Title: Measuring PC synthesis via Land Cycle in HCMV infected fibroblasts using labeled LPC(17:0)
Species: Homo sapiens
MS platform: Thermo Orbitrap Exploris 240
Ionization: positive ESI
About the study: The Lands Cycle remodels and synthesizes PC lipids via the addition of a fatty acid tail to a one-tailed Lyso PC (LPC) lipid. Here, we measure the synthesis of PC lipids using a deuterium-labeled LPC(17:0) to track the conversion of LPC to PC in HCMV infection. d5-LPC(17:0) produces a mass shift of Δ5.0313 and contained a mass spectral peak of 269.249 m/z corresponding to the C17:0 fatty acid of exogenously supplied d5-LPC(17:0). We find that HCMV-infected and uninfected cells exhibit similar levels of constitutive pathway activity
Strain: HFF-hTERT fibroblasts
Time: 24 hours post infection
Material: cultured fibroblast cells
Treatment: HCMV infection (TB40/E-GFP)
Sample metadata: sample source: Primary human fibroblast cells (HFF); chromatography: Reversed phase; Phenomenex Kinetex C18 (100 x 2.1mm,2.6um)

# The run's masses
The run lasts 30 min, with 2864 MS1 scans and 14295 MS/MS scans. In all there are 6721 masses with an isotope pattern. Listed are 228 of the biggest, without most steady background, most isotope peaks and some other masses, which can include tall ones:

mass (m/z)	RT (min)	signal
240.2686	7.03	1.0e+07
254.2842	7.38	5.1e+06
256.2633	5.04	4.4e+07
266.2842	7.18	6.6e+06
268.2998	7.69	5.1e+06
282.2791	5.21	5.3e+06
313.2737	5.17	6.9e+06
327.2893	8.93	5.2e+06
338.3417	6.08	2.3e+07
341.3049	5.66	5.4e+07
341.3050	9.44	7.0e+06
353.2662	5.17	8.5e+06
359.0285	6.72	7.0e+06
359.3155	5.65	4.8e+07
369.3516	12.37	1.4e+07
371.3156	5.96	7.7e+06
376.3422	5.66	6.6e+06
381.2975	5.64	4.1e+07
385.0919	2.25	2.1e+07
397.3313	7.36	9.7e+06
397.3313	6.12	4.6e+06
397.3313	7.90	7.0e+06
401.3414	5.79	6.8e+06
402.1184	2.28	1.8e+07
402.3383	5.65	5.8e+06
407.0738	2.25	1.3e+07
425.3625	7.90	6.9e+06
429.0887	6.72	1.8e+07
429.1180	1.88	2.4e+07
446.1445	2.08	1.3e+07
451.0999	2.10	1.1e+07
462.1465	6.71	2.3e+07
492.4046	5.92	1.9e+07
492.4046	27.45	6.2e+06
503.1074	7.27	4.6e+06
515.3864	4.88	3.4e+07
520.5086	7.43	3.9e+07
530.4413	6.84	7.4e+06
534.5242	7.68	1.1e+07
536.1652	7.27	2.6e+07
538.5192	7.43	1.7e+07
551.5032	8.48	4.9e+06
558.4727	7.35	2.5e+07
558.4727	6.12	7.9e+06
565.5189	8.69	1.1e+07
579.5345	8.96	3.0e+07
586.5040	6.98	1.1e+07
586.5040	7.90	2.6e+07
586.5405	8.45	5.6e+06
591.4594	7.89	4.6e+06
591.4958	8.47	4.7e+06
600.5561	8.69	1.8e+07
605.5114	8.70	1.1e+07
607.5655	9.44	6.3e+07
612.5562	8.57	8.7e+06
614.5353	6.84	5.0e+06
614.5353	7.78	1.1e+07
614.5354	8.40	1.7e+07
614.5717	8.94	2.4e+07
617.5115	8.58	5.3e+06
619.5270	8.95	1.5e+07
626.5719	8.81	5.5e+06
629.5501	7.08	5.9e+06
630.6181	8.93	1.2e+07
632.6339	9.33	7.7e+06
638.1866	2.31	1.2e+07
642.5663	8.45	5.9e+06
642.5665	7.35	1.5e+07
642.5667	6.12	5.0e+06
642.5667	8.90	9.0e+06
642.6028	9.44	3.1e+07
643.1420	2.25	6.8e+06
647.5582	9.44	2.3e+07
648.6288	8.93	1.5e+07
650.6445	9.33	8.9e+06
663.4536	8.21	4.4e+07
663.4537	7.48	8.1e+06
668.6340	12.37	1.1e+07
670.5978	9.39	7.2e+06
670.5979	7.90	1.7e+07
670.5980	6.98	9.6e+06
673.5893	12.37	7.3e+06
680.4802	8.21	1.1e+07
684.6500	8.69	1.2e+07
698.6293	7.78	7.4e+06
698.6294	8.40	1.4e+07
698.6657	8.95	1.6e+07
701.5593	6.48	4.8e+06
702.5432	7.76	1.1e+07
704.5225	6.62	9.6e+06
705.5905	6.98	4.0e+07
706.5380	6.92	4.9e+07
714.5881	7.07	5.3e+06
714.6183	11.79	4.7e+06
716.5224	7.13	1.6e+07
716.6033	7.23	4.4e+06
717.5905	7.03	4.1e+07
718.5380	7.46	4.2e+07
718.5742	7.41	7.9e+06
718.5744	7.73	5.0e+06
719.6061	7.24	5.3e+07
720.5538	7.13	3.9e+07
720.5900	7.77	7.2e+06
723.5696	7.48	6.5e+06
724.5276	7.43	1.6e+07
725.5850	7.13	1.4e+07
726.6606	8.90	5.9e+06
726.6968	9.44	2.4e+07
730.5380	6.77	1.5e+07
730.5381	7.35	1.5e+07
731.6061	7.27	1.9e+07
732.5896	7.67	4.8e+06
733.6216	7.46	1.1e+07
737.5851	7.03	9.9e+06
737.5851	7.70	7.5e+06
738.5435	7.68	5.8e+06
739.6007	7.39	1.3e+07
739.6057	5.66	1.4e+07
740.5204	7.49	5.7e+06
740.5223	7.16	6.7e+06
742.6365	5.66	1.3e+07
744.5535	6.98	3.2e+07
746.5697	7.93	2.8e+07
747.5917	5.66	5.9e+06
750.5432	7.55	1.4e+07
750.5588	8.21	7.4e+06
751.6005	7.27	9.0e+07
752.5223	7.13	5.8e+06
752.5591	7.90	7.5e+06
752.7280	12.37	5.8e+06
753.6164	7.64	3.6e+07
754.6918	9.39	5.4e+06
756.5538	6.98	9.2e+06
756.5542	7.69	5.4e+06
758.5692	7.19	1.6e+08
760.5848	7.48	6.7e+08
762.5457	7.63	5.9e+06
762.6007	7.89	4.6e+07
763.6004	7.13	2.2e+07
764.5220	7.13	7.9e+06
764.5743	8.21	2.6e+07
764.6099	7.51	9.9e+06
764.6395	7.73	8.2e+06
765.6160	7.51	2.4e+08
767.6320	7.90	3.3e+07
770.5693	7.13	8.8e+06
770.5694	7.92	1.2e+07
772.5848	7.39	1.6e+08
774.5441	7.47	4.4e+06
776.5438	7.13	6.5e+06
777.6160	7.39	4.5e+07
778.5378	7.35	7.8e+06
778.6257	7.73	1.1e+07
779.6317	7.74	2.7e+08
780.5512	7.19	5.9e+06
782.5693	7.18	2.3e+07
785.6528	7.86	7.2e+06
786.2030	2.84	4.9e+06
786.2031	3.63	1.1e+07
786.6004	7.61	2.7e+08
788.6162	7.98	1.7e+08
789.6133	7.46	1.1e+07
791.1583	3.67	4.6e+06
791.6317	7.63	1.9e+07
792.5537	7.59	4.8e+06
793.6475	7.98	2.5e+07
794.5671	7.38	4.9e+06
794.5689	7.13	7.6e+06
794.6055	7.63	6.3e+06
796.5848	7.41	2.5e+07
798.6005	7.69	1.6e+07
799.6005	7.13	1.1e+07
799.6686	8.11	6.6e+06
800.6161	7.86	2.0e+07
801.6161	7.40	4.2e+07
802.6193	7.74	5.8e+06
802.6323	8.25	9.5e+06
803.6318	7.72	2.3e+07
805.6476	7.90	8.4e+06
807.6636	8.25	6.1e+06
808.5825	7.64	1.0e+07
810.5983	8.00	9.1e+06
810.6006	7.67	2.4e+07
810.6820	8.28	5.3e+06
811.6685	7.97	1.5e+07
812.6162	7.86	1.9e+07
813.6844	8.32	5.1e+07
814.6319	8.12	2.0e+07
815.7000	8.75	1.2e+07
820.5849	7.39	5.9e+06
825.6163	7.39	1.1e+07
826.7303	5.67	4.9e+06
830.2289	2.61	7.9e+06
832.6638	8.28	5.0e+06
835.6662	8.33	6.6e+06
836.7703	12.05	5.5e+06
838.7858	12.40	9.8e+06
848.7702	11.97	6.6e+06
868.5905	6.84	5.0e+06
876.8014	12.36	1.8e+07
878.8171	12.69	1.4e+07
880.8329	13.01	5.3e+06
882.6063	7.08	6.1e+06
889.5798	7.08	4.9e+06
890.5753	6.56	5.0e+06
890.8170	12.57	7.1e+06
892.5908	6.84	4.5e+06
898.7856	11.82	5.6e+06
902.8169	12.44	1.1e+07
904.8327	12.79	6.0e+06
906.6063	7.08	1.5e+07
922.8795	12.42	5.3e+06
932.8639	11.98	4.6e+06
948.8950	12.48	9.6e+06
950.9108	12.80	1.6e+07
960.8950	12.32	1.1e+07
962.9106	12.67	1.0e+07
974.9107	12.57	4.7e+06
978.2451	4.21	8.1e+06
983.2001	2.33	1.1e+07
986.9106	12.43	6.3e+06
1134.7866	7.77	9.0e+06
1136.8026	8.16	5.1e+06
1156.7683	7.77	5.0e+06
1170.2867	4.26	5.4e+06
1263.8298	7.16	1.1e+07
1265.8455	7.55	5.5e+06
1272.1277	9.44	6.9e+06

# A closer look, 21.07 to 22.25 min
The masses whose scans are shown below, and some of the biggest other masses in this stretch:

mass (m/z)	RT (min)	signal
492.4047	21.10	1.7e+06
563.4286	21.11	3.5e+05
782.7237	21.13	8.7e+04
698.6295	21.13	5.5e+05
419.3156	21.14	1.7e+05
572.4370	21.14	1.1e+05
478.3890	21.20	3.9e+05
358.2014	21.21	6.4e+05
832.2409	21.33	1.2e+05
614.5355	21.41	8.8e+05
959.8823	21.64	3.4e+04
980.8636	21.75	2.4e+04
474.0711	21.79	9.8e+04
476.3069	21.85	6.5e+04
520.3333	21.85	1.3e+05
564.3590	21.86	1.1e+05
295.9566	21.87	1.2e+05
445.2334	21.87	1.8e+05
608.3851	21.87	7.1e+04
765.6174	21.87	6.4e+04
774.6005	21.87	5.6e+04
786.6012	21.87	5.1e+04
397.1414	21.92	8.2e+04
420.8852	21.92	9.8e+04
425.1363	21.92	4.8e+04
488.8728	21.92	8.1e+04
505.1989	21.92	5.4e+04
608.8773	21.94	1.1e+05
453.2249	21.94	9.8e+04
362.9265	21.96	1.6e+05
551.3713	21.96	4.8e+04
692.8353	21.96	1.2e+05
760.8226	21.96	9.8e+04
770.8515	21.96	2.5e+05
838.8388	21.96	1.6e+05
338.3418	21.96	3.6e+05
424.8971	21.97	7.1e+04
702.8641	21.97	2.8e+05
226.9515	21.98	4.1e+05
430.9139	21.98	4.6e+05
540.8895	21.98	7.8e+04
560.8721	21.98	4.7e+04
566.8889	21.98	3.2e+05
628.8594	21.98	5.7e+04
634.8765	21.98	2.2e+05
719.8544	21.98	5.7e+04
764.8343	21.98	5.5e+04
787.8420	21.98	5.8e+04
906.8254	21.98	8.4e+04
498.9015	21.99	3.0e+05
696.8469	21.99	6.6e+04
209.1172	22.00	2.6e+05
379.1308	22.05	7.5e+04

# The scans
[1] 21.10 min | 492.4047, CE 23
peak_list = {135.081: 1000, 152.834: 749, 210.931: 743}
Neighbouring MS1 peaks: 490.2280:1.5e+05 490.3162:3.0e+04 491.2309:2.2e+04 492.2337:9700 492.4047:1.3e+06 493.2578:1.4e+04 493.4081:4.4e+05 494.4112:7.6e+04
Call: Tentative composition C30H54NO4+.

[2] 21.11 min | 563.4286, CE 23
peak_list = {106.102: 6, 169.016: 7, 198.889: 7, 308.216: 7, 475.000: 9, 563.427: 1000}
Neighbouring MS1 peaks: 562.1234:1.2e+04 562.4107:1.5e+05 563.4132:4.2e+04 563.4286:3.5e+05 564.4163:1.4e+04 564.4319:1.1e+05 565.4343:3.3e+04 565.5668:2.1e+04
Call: Tentative composition C32H60NaO6+. This scan alone may not settle the call.

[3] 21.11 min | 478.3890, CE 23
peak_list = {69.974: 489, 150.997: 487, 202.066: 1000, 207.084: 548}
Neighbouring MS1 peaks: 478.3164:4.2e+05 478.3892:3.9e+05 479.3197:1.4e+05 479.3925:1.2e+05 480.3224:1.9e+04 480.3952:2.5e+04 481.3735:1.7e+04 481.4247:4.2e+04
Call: Tentative composition C29H52NO4+. Some main peaks are unassigned, so the spectrum may be mixed. The spectrum may be mixed.

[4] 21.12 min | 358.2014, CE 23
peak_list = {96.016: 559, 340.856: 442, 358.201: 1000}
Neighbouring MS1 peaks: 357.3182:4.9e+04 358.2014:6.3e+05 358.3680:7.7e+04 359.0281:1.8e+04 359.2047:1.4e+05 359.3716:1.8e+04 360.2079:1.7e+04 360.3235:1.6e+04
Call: Tentative composition C21H28NO4+. This scan alone may not settle the call.

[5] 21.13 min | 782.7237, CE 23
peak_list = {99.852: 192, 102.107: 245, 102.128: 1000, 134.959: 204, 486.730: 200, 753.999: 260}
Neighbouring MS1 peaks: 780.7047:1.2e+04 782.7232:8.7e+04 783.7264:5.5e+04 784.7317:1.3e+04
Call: Tentative composition C48H96NO6+.

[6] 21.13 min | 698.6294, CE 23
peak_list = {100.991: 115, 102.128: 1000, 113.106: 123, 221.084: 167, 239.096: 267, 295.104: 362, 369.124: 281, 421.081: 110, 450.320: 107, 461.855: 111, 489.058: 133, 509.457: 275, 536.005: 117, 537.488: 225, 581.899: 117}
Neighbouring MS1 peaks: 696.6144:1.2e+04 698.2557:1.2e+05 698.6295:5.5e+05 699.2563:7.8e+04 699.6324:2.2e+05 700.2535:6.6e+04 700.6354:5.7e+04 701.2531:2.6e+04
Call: Composition C42H84NO6+; not identified further. This scan alone may not settle the call.

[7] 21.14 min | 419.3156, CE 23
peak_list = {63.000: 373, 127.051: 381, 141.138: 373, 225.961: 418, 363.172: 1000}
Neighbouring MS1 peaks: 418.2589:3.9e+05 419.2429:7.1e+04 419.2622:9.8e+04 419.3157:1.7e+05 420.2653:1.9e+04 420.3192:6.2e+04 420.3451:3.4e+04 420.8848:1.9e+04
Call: Composition C26H43O4+; not identified further. This scan alone may not settle the call. Some main peaks are unassigned, so the spectrum may be mixed.

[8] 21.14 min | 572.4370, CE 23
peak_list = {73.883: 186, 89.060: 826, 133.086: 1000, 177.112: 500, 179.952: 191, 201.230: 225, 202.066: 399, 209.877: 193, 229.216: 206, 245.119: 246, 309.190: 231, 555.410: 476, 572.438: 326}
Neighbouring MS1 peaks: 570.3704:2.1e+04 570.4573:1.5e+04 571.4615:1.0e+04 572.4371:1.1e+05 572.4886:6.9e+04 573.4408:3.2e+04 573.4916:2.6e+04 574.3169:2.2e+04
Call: [M+NH4]+ of C28H58O10; a weak lead is CCCCCCCCCCOCCOCCOCCOCCOCCOCCOCCOCCOCCO or something close to it. (p = 0.51).
Annotated peaks: m/z 89.060 C4H9O2+; m/z 133.086 C6H13O3+; m/z 177.112 C8H17O4+; m/z 229.216 C14H29O2+; m/z 309.190 C14H29O7+; m/z 555.410 C28H59O10+; m/z 572.438 C28H62NO10+ (precursor)

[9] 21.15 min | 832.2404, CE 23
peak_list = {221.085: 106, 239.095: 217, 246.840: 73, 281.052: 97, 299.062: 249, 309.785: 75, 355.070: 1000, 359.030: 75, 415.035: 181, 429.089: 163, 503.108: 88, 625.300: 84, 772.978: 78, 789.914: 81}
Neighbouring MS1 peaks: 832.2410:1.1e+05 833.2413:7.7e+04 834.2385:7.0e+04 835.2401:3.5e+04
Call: Reads as siloxane background ion. (p = 0.95)

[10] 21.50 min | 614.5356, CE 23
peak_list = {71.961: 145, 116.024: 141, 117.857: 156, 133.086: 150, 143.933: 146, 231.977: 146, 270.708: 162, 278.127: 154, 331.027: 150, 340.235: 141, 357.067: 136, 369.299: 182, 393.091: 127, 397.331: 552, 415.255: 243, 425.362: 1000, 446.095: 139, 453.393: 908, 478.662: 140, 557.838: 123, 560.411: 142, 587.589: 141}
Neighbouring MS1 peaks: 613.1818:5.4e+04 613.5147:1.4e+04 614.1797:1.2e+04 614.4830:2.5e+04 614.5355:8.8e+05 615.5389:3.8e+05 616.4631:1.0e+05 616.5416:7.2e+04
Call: Ion C36H72NO6+, likely [M+NH4]+ of C36H68O6; structure open. (p = 1.00).
Annotated peaks: m/z 369.299 C22H41O4+; m/z 397.331 C24H45O4+; m/z 425.362 C26H49O4+; m/z 453.393 C28H53O4+

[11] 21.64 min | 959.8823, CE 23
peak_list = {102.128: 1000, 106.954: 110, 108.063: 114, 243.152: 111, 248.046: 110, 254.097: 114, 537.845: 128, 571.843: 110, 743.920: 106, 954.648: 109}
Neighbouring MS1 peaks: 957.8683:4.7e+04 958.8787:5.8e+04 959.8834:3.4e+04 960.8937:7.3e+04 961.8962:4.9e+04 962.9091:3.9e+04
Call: Tentative composition C61H116NO6+. The selected precursor is its M+1 isotope peak.

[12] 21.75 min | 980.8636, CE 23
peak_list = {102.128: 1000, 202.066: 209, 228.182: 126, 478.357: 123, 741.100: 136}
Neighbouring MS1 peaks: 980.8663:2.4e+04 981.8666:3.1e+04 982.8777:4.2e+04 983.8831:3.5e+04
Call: Tentative composition C63H114NO6+. (p = 0.87).
Annotated peaks: m/z 202.066 C15H8N+

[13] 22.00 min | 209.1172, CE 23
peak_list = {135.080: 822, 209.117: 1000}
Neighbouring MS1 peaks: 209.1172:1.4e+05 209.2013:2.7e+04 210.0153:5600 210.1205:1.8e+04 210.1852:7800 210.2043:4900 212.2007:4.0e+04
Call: Composition C12H17O3+; not identified further. (p = 0.99).
Annotated peaks: m/z 135.080 C9H11O+; m/z 209.117 C12H17O3+ (precursor)

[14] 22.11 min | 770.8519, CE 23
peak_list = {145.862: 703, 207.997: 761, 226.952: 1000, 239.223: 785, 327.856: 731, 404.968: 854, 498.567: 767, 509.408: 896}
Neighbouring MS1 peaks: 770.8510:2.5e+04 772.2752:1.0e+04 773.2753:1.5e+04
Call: Reads as salt cluster ion. This scan alone may not settle the call. (p = 0.87)

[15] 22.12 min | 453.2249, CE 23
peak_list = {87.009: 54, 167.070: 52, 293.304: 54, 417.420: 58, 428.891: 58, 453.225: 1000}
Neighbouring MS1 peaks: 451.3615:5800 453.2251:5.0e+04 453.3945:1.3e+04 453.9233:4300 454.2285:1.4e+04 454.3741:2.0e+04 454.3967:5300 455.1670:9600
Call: Tentative composition C25H34NaO6+.

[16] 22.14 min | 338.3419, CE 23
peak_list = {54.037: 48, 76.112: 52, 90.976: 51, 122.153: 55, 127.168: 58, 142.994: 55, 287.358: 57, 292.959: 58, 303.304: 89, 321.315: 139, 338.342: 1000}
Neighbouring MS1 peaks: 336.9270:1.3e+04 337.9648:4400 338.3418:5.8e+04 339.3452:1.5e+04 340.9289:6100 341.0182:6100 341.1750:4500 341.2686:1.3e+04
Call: Tentative composition C22H44NO+.

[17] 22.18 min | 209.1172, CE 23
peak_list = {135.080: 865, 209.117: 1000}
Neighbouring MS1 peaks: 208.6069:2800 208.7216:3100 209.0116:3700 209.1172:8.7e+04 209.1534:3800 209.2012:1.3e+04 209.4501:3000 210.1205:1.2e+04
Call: Composition C12H17O3+; not identified further. (p = 0.98).
Annotated peaks: m/z 135.080 C9H11O+; m/z 209.117 C12H17O3+ (precursor)

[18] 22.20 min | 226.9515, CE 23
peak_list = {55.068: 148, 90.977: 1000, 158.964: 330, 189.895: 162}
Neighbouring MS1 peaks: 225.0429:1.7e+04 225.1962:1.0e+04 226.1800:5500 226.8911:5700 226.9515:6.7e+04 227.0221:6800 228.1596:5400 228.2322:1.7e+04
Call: Reads as salt cluster ion. (p = 0.65)

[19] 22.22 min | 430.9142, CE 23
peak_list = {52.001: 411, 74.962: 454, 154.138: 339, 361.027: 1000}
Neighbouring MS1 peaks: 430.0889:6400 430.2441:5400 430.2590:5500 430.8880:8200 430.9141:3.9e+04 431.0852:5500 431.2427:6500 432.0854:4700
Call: Reads as salt cluster ion. This scan alone may not settle the call. (p = 0.81)

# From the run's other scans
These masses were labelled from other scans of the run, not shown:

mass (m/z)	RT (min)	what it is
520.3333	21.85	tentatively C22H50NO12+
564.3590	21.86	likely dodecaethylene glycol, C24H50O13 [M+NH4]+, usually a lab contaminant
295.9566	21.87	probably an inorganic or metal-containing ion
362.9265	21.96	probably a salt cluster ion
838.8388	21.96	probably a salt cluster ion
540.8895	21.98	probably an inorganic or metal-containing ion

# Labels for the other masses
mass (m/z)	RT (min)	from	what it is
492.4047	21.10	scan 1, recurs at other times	tentatively C30H54NO4+ (perhaps background, or a peak's tail)
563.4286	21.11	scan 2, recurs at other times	tentatively C32H60NaO6+ (perhaps background, or a peak's tail)
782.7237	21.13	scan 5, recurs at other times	tentatively C48H96NO6+ (perhaps background, or a peak's tail)
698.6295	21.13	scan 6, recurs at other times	probably C42H84NO6+ (perhaps background, or a peak's tail)
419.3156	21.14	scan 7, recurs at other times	probably C26H43O4+ (the spectrum may be mixed) (perhaps background, or a peak's tail)
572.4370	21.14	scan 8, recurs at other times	tentatively CCCCCCCCCCOCCOCCOCCOCCOCCOCCOCCOCCOCCO or an isomer, C28H58O10 [M+NH4]+, usually a lab contaminant (perhaps background, or a peak's tail)
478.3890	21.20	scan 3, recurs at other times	tentatively C29H52NO4+ (the spectrum may be mixed) (perhaps background, or a peak's tail)
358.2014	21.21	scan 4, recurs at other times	tentatively C21H28NO4+ (perhaps background, or a peak's tail)
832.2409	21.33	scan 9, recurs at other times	probably a siloxane background ion (perhaps background, or a peak's tail)
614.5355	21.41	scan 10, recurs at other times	probably C36H68O6 [M+NH4]+ (perhaps background, or a peak's tail)
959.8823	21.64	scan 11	perhaps an isotope peak of C61H116NO6+
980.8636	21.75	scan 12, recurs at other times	tentatively C63H114NO6+ (perhaps background, or a peak's tail)
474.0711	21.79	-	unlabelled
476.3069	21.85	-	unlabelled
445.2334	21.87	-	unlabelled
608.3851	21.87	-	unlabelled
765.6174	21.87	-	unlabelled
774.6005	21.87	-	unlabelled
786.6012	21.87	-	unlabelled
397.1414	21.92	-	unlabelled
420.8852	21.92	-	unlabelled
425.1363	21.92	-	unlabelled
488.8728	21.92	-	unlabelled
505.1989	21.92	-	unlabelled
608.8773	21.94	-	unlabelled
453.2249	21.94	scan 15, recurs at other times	tentatively C25H34NaO6+ (perhaps background, or a peak's tail)
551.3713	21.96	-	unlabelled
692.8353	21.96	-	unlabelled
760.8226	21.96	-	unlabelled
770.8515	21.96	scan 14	probably a salt cluster ion
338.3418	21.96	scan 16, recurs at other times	tentatively C22H44NO+ (perhaps background, or a peak's tail)
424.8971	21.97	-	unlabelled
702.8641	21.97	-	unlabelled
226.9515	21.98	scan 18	probably a salt cluster ion
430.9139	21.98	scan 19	probably a salt cluster ion
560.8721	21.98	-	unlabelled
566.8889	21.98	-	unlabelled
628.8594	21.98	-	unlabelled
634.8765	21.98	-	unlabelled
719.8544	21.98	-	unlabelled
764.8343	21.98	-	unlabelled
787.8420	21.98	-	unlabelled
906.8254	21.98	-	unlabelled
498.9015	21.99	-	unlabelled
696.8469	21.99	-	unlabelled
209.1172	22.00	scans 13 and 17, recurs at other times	C12H17O3+ (perhaps background, or a peak's tail)
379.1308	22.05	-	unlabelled